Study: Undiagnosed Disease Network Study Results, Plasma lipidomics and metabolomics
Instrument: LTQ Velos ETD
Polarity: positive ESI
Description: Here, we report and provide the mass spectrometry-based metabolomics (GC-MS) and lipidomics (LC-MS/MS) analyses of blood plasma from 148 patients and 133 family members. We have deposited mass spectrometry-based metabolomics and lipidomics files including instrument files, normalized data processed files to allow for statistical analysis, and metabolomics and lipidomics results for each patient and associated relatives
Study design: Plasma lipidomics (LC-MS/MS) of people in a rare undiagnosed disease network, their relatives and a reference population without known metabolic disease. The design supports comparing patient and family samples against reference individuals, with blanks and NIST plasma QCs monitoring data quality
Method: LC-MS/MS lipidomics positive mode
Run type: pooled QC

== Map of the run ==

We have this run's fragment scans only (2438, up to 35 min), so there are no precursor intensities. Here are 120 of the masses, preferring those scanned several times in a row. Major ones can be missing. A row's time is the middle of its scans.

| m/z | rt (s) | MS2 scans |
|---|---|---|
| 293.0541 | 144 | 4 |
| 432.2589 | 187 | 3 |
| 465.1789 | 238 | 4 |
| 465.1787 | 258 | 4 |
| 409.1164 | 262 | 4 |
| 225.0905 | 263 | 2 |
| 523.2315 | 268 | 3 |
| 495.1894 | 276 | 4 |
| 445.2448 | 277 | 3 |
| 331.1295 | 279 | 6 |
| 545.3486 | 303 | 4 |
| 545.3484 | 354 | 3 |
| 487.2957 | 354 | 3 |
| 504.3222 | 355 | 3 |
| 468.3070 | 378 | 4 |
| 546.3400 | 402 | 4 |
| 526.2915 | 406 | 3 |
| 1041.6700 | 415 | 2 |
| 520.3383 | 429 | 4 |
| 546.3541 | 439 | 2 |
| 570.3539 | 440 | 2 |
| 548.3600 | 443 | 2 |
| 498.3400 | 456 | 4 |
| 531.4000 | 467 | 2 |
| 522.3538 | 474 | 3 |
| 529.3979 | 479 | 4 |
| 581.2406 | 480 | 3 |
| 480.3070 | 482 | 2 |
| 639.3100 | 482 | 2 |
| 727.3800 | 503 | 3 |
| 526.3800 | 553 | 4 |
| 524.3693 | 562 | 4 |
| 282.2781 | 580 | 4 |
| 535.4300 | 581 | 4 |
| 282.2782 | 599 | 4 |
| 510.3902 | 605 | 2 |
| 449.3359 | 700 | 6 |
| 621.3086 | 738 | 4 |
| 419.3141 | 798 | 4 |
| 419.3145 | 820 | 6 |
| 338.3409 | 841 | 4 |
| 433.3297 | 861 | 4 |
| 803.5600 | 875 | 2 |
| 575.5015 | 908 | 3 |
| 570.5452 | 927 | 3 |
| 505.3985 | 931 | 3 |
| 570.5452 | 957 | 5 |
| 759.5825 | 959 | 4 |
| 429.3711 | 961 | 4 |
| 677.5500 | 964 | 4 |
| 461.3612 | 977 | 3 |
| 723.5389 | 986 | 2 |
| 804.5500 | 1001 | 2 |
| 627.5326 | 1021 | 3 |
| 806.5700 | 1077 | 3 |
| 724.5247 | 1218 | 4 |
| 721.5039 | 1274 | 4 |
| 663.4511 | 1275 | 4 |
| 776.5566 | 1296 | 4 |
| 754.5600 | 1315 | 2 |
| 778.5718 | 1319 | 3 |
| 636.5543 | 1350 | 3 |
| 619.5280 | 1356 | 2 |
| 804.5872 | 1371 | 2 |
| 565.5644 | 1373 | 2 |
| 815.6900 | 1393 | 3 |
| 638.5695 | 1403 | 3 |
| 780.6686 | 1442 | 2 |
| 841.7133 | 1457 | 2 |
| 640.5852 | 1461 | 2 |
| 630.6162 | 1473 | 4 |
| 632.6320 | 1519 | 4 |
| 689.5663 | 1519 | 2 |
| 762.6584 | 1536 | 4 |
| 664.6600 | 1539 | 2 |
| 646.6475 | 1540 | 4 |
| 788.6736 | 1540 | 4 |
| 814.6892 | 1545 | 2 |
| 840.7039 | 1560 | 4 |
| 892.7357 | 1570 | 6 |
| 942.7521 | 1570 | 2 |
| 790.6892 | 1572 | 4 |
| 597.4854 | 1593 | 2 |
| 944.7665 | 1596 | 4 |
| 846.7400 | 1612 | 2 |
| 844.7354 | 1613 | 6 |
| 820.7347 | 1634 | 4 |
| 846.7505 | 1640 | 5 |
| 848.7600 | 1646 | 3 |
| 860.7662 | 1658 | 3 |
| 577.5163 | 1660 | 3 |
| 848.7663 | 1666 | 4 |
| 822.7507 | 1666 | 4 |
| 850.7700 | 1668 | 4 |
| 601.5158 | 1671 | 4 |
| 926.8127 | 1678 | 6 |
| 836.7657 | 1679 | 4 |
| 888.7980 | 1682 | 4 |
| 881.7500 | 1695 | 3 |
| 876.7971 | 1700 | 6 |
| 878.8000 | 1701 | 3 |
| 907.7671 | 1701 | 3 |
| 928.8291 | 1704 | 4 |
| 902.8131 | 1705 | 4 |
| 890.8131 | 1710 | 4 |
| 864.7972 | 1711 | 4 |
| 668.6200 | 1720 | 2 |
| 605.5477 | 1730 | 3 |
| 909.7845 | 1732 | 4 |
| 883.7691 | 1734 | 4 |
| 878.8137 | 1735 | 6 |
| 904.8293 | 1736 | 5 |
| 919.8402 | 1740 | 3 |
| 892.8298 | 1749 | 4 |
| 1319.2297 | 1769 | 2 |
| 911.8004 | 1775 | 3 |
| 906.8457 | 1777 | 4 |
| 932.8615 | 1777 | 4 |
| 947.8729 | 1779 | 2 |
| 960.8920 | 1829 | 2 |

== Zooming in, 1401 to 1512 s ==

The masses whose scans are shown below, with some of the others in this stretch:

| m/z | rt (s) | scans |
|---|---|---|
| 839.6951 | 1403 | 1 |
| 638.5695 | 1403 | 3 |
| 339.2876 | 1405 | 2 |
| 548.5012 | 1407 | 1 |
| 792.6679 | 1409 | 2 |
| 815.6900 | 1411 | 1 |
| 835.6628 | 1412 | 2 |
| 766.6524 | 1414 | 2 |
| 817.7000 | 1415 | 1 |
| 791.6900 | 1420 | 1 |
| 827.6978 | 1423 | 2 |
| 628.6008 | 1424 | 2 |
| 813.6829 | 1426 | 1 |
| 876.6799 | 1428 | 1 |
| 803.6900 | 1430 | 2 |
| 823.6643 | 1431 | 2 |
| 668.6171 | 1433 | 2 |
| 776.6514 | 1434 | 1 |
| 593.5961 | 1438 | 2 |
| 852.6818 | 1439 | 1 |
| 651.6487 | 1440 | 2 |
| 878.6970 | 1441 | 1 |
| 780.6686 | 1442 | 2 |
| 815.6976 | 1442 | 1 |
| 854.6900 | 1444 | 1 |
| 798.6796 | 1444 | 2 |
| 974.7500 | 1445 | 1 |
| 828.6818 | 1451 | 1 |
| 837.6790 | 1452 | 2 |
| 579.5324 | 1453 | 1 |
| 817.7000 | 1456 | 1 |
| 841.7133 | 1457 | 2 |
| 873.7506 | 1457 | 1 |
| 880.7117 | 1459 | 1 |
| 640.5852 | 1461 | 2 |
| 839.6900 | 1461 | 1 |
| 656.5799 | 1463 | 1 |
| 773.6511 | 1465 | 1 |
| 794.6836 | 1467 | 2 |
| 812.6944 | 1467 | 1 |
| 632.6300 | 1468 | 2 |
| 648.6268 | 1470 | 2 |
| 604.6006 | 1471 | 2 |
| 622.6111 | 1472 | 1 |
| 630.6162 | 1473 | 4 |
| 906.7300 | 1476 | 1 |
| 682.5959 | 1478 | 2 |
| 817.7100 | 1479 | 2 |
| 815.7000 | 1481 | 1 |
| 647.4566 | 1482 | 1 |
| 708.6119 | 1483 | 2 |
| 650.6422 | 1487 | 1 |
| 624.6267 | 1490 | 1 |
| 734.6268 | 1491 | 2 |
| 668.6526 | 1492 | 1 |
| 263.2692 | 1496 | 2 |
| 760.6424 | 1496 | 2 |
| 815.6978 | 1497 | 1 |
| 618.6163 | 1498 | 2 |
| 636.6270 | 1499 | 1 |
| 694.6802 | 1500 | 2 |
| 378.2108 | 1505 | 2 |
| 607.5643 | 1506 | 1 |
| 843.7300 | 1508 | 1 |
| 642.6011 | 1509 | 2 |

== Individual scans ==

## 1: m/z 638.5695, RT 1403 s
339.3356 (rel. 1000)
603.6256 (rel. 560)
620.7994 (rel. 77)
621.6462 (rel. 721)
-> Composition C39H76NO5+; not identified further. A better scan would help confirm this. Much of the strong signal is not assigned to this ion.

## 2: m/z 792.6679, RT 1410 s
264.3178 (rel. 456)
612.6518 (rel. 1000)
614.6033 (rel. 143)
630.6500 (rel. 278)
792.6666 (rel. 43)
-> Composition C48H90NO7+; not identified further. A better scan would help confirm this.

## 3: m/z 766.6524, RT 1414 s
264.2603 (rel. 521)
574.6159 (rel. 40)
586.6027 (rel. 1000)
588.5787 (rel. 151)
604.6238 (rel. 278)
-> C46H88NO7+; most likely C46H89NO8 as [M+H-H2O]+. No structure assigned. A better scan would help confirm this. (p = 0.92)

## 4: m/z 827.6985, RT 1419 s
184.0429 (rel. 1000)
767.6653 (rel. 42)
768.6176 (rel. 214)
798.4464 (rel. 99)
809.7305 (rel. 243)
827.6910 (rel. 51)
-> Tentatively the lipid SM 43:2;O2 (C48H95N2O6P, [M+H]+). A better scan would help confirm this. (p = 0.68).
Fragment ions:
  767.6653 C47H92O5P+ (CH4N2O lost)
  827.6910 C48H96N2O6P+ (precursor)

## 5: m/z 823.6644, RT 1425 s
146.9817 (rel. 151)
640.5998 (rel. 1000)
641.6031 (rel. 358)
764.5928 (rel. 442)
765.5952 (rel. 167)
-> C46H93N2NaO6P+; most likely C46H93N2O6P as [M+Na]+. No structure assigned. (p = 0.90).
Fragment ions:
  146.9817 C2H5NaO4P+
  764.5928 C43H84NNaO6P+ (C3H9N lost)

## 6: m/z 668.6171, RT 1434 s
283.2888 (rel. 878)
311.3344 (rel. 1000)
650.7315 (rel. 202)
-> Composition C41H82NO5+; not identified further. A better scan would help confirm this.

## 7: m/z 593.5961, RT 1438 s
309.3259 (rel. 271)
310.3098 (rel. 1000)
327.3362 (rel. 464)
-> [M+H]+ of C38H76N2O2; probably CCCCCCCCCCCCCCCCCC(=O)NCCNC(=O)CCCCCCCCCCCCCCCCC or a near isomer. (p = 0.75).
Fragment ions:
  309.3259 C20H41N2+
  310.3098 C20H40NO+
  327.3362 C20H43N2O+

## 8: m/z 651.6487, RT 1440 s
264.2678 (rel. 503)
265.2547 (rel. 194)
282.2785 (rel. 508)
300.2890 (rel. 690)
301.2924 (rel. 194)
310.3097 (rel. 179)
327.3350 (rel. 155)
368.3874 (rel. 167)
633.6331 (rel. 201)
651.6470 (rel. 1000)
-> Likely inorganic or metal-containing ion. A better scan would help confirm this. (p = 0.78)

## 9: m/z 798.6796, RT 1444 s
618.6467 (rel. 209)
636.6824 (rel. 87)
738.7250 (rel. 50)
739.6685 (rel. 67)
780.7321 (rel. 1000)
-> Composition C47H92NO8+; not identified further. A better scan would help confirm this. Much of the strong signal is not assigned to this ion.

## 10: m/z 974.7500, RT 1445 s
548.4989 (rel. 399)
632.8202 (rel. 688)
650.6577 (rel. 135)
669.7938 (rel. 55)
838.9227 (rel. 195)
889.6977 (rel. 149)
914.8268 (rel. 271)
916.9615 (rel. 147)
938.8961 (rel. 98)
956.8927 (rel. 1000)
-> Tentative composition C54H104NO13+. A better scan would help confirm this. Much of the strong signal is not assigned to this ion.

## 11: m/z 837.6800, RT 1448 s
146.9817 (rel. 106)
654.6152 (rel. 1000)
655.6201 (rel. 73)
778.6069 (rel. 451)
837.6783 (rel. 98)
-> Probably SM 42:1;O2, C47H95N2O6P, as [M+Na]+. (p = 0.82).
Fragment ions:
  146.9817 C2H5NaO4P+
  778.6069 C44H86NNaO6P+ (C3H9N lost)
  837.6783 C47H95N2NaO6P+ (precursor)

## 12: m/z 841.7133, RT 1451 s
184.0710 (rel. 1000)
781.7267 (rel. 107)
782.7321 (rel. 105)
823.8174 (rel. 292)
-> Tentative composition C49H98N2O6P+. Much of the strong signal is not assigned to this ion.

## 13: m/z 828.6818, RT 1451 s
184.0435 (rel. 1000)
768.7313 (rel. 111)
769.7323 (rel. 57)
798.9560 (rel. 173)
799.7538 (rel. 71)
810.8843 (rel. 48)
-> Composition C48H95NO7P+; not identified further. A better scan would help confirm this. (p = 0.98)

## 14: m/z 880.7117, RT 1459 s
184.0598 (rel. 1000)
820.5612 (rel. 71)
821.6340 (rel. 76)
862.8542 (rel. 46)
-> Tentatively the lipid PC O-44:4 (C52H98NO7P, [M+H]+). A better scan would help confirm this. (p = 0.70).
Fragment ions:
  184.0598 C8H10NO4+

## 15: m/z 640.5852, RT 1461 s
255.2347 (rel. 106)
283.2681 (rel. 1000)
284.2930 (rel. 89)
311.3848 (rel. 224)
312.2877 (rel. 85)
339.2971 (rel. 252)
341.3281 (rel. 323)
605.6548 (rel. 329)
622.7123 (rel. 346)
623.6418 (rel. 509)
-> Tentative composition C39H78NO5+. Much of the strong signal is not assigned to this ion.

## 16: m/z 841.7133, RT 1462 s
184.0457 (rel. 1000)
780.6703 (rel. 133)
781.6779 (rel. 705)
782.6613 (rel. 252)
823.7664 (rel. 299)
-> Tentative composition C49H98N2O6P+. A better scan would help confirm this.

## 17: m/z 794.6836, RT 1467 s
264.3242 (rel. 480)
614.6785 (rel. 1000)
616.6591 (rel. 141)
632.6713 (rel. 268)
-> Composition C48H92NO7+; not identified further. A better scan would help confirm this.

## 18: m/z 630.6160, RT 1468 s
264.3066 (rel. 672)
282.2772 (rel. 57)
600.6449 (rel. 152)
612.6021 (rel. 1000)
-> Tentative composition C42H80NO2+. A better scan would help confirm this.

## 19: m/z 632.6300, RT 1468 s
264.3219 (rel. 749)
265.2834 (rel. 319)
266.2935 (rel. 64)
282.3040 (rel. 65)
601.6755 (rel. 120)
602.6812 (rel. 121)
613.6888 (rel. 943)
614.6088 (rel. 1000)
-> Likely inorganic or metal-containing ion. (p = 0.80)

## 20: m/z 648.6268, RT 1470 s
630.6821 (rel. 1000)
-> Composition C42H82NO3+; not identified further. A better scan would help confirm this. Much of the strong signal is not assigned to this ion.

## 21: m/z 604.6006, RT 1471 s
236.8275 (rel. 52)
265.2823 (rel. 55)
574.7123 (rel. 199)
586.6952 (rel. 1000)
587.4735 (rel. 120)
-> Composition C40H78NO2+; not identified further. A better scan would help confirm this. Much of the strong signal is not assigned to this ion.

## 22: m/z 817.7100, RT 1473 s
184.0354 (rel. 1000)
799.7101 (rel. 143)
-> Tentative composition C47H98N2O6P+. A better scan would help confirm this.

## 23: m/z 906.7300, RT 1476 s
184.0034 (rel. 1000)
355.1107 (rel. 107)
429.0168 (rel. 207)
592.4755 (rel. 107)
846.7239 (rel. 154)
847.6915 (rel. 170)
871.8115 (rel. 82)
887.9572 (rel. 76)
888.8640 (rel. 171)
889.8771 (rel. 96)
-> Probably PC O-46:5, C54H100NO7P, as [M+H]+. A better scan would help confirm this. (p = 0.71).
Fragment ions:
  847.6915 C52H96O6P+ (C2H5NO lost)

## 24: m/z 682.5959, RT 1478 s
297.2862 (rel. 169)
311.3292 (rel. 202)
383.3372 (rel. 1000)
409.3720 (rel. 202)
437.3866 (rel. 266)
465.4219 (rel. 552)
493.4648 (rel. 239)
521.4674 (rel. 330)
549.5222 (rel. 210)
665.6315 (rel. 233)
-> Tentative composition C41H80NO6+. A better scan would help confirm this.

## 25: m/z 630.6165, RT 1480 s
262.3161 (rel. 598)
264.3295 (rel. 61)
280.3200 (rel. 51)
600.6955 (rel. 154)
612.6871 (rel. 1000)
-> Composition C42H80NO2+; not identified further. A better scan would help confirm this. Much of the strong signal is not assigned to this ion.

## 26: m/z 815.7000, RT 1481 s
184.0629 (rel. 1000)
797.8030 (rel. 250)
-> Tentative composition C47H96N2O6P+. A better scan would help confirm this.

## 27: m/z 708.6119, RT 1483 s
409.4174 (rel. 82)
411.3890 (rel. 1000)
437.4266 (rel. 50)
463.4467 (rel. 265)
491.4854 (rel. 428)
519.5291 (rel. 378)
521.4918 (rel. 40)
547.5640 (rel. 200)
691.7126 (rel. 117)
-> Composition C43H82NO6+; not identified further. A better scan would help confirm this.

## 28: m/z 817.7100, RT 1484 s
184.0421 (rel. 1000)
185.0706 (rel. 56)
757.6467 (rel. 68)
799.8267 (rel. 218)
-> Tentative composition C47H98N2O6P+. A better scan would help confirm this.

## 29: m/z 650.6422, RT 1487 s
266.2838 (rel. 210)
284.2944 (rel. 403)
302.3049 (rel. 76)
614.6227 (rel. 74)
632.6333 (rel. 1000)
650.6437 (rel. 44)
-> Tentatively the lipid Cer 42:1;O2 (C42H83NO3, [M+H]+). (p = 0.67).
Fragment ions:
  266.2838 C18H36N+
  284.2944 C18H38NO+
  302.3049 C18H40NO2+
  614.6227 C42H80NO+ (2 H2O lost)
  632.6333 C42H82NO2+ (H2O lost)
  650.6437 C42H84NO3+ (precursor)

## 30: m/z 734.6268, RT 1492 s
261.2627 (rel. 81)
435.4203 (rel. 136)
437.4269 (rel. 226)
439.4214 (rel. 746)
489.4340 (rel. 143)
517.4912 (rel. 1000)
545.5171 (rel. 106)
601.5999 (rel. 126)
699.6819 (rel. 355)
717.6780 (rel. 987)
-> Tentative composition C45H84NO6+. A better scan would help confirm this. Much of the strong signal is not assigned to this ion.

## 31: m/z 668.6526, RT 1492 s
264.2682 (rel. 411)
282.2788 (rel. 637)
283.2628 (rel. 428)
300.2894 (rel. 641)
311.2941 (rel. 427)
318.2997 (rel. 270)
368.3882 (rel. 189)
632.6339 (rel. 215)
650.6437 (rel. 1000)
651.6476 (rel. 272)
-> Probably Cer 42:0;O3, C42H85NO4, as [M+H]+. (p = 0.75).
Fragment ions:
  264.2682 C18H34N+
  282.2788 C18H36NO+
  283.2628 C18H35O2+
  300.2894 C18H38NO2+
  311.2941 C20H39O2+
  318.2997 C18H40NO3+
  368.3882 C24H50NO+
  632.6339 C42H82NO2+ (2 H2O lost)
  650.6437 C42H84NO3+ (H2O lost)

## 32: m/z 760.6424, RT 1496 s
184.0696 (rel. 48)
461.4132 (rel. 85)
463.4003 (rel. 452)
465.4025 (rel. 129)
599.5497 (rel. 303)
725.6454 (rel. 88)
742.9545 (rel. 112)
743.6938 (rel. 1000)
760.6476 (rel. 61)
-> Composition C47H86NO6+; not identified further. A better scan would help confirm this. Much of the strong signal is not assigned to this ion.

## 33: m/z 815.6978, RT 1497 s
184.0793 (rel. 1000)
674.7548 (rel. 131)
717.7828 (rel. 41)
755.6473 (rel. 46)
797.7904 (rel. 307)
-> Tentative composition C47H96N2O6P+. A better scan would help confirm this. Much of the strong signal is not assigned to this ion.

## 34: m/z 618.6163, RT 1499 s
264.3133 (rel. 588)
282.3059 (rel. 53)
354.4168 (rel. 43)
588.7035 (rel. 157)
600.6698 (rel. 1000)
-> Composition C41H80NO2+; not identified further. A better scan would help confirm this. Much of the strong signal is not assigned to this ion.

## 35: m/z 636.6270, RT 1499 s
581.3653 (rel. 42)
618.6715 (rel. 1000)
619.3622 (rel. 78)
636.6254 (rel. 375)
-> Composition C41H82NO3+; not identified further. A better scan would help confirm this. Much of the strong signal is not assigned to this ion.

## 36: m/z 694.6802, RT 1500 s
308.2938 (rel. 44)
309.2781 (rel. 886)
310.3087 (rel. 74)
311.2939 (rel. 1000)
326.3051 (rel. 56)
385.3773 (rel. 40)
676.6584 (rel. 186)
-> Formula candidates: C43H88N3O3+ 0.69. If right, neutral C43H87N3O3, [M+H]+. Assuming C43H88N3O3+: fragments: 385.3773 C23H49N2O2+, 326.3051 C20H40NO2+, 311.2939 C20H39O2+, 310.3087 C20H40NO+, 309.2781 C20H37O2+, 308.2938 C20H38NO+. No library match.

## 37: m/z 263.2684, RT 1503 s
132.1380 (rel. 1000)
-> Tentative composition C14H35N2O2+. (p = 0.74).
Fragment ions:
  132.1380 C7H18NO+

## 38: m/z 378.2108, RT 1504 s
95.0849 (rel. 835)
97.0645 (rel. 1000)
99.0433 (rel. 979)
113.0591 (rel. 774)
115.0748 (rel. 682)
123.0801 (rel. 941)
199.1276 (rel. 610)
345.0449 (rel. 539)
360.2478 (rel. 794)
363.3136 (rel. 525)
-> Tentative composition C17H32NO8+. A better scan would help confirm this. (p = 0.69).
Fragment ions:
  95.0849 C7H11+
  97.0645 C6H9O+
  99.0433 C5H7O2+
  113.0591 C6H9O2+
  115.0748 C6H11O2+
  123.0801 C8H11O+

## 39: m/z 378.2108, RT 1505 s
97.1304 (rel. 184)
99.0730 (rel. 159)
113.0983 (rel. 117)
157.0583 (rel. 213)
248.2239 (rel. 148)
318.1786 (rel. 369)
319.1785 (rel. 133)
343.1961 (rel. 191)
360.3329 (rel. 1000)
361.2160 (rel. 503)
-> Tentative composition C17H32NO8+. A better scan would help confirm this.

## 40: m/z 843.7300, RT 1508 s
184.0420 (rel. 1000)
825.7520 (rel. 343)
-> Tentative composition C49H100N2O6P+. A better scan would help confirm this.

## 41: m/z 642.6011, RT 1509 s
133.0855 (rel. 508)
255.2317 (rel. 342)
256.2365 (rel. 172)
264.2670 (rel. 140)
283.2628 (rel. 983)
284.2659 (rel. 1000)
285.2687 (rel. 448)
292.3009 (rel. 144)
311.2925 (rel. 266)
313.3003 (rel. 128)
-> Composition C39H80NO5+; not identified further.

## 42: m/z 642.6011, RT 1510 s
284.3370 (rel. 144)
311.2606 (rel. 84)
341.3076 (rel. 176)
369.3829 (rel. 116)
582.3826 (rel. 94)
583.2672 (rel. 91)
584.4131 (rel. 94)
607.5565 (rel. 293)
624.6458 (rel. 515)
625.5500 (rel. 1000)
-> Tentative composition C39H80NO5+.

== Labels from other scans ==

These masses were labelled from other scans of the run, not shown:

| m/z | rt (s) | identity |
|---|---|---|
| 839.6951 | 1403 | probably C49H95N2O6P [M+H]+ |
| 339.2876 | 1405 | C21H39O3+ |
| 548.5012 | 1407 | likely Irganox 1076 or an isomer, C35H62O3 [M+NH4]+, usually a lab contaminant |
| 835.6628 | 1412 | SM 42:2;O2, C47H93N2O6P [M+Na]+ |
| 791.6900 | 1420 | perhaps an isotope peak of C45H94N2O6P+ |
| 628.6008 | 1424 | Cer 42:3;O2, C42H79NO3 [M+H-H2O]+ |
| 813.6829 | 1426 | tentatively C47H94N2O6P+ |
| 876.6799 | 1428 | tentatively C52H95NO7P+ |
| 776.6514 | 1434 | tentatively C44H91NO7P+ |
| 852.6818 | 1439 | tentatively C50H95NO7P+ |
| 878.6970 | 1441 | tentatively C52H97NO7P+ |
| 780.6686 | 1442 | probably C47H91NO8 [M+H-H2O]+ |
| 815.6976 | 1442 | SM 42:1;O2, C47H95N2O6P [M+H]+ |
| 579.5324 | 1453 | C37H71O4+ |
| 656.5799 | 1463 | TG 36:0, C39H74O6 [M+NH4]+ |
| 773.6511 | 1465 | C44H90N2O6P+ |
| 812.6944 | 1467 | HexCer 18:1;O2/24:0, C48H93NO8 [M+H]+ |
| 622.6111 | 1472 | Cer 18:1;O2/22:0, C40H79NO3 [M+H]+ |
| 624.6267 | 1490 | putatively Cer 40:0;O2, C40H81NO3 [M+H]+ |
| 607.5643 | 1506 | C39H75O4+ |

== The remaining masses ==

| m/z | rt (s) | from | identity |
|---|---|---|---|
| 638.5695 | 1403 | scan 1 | probably C39H76NO5+ (the spectrum may be mixed) |
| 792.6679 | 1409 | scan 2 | probably C48H90NO7+ |
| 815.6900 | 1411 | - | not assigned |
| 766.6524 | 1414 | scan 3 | probably C46H89NO8 [M+H-H2O]+ |
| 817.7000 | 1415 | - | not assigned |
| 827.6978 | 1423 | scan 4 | tentatively SM 43:2;O2, C48H95N2O6P [M+H]+ |
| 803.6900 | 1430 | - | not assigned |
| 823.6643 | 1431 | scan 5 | probably C46H93N2O6P [M+Na]+ |
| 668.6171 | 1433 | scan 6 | probably C41H82NO5+ |
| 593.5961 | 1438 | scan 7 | likely CCCCCCCCCCCCCCCCCC(=O)NCCNC(=O)CCCCCCCCCCCCCCCCC or an isomer, C38H76N2O2 [M+H]+, usually a lab contaminant |
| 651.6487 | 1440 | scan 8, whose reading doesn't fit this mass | not assigned |
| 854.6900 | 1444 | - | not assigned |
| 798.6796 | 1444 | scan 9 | probably C47H92NO8+ (the spectrum may be mixed) |
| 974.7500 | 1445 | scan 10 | tentatively C54H104NO13+ (the spectrum may be mixed) |
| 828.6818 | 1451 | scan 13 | probably C48H95NO7P+ |
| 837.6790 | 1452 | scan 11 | likely SM 42:1;O2, C47H95N2O6P [M+Na]+ |
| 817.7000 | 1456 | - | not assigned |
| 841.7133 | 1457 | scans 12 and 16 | tentatively C49H98N2O6P+ (the spectrum may be mixed) |
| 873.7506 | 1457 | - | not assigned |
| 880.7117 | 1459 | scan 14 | tentatively PC O-44:4, C52H98NO7P [M+H]+ |
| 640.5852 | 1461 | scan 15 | tentatively C39H78NO5+ (the spectrum may be mixed) |
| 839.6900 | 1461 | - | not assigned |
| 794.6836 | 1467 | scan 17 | probably C48H92NO7+ |
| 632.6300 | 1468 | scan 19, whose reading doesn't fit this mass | not assigned |
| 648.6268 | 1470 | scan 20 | probably C42H82NO3+ (the spectrum may be mixed) |
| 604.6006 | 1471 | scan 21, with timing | probably [M+H-H2O]+ of the molecule that gives 622.6111 (Cer 18:1;O2/22:0) |
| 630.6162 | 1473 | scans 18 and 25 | tentatively C42H80NO2+ |
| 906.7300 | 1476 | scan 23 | likely PC O-46:5, C54H100NO7P [M+H]+ |
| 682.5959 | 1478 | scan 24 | tentatively C41H80NO6+ |
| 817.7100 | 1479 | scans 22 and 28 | tentatively C47H98N2O6P+ |
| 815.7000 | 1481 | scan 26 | tentatively C47H96N2O6P+ |
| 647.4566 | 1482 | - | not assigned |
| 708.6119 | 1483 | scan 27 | probably C43H82NO6+ |
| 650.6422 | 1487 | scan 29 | tentatively Cer 42:1;O2, C42H83NO3 [M+H]+ |
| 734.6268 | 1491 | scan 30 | tentatively C45H84NO6+ (the spectrum may be mixed) |
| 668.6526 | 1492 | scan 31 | likely Cer 42:0;O3, C42H85NO4 [M+H]+ |
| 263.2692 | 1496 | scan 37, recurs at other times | tentatively C14H35N2O2+ (perhaps background, or a peak's tail) |
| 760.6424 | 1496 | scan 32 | probably C47H86NO6+ (the spectrum may be mixed) |
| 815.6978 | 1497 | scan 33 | tentatively C47H96N2O6P+ (the spectrum may be mixed) |
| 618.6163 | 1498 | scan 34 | probably C41H80NO2+ (the spectrum may be mixed) |
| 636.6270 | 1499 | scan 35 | probably C41H82NO3+ (the spectrum may be mixed) |
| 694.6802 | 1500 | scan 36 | not assigned |
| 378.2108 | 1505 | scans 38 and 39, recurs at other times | tentatively C17H32NO8+ (perhaps background, or a peak's tail) |
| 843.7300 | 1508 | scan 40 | tentatively C49H100N2O6P+ |
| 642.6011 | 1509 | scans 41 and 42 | probably C39H80NO5+ |

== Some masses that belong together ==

- At 1472 s, 2 masses probably come from one molecule, Cer 18:1;O2/22:0 (C40H79NO3): 622.6111 [M+H]+ and 604.6006 [M+H-H2O]+.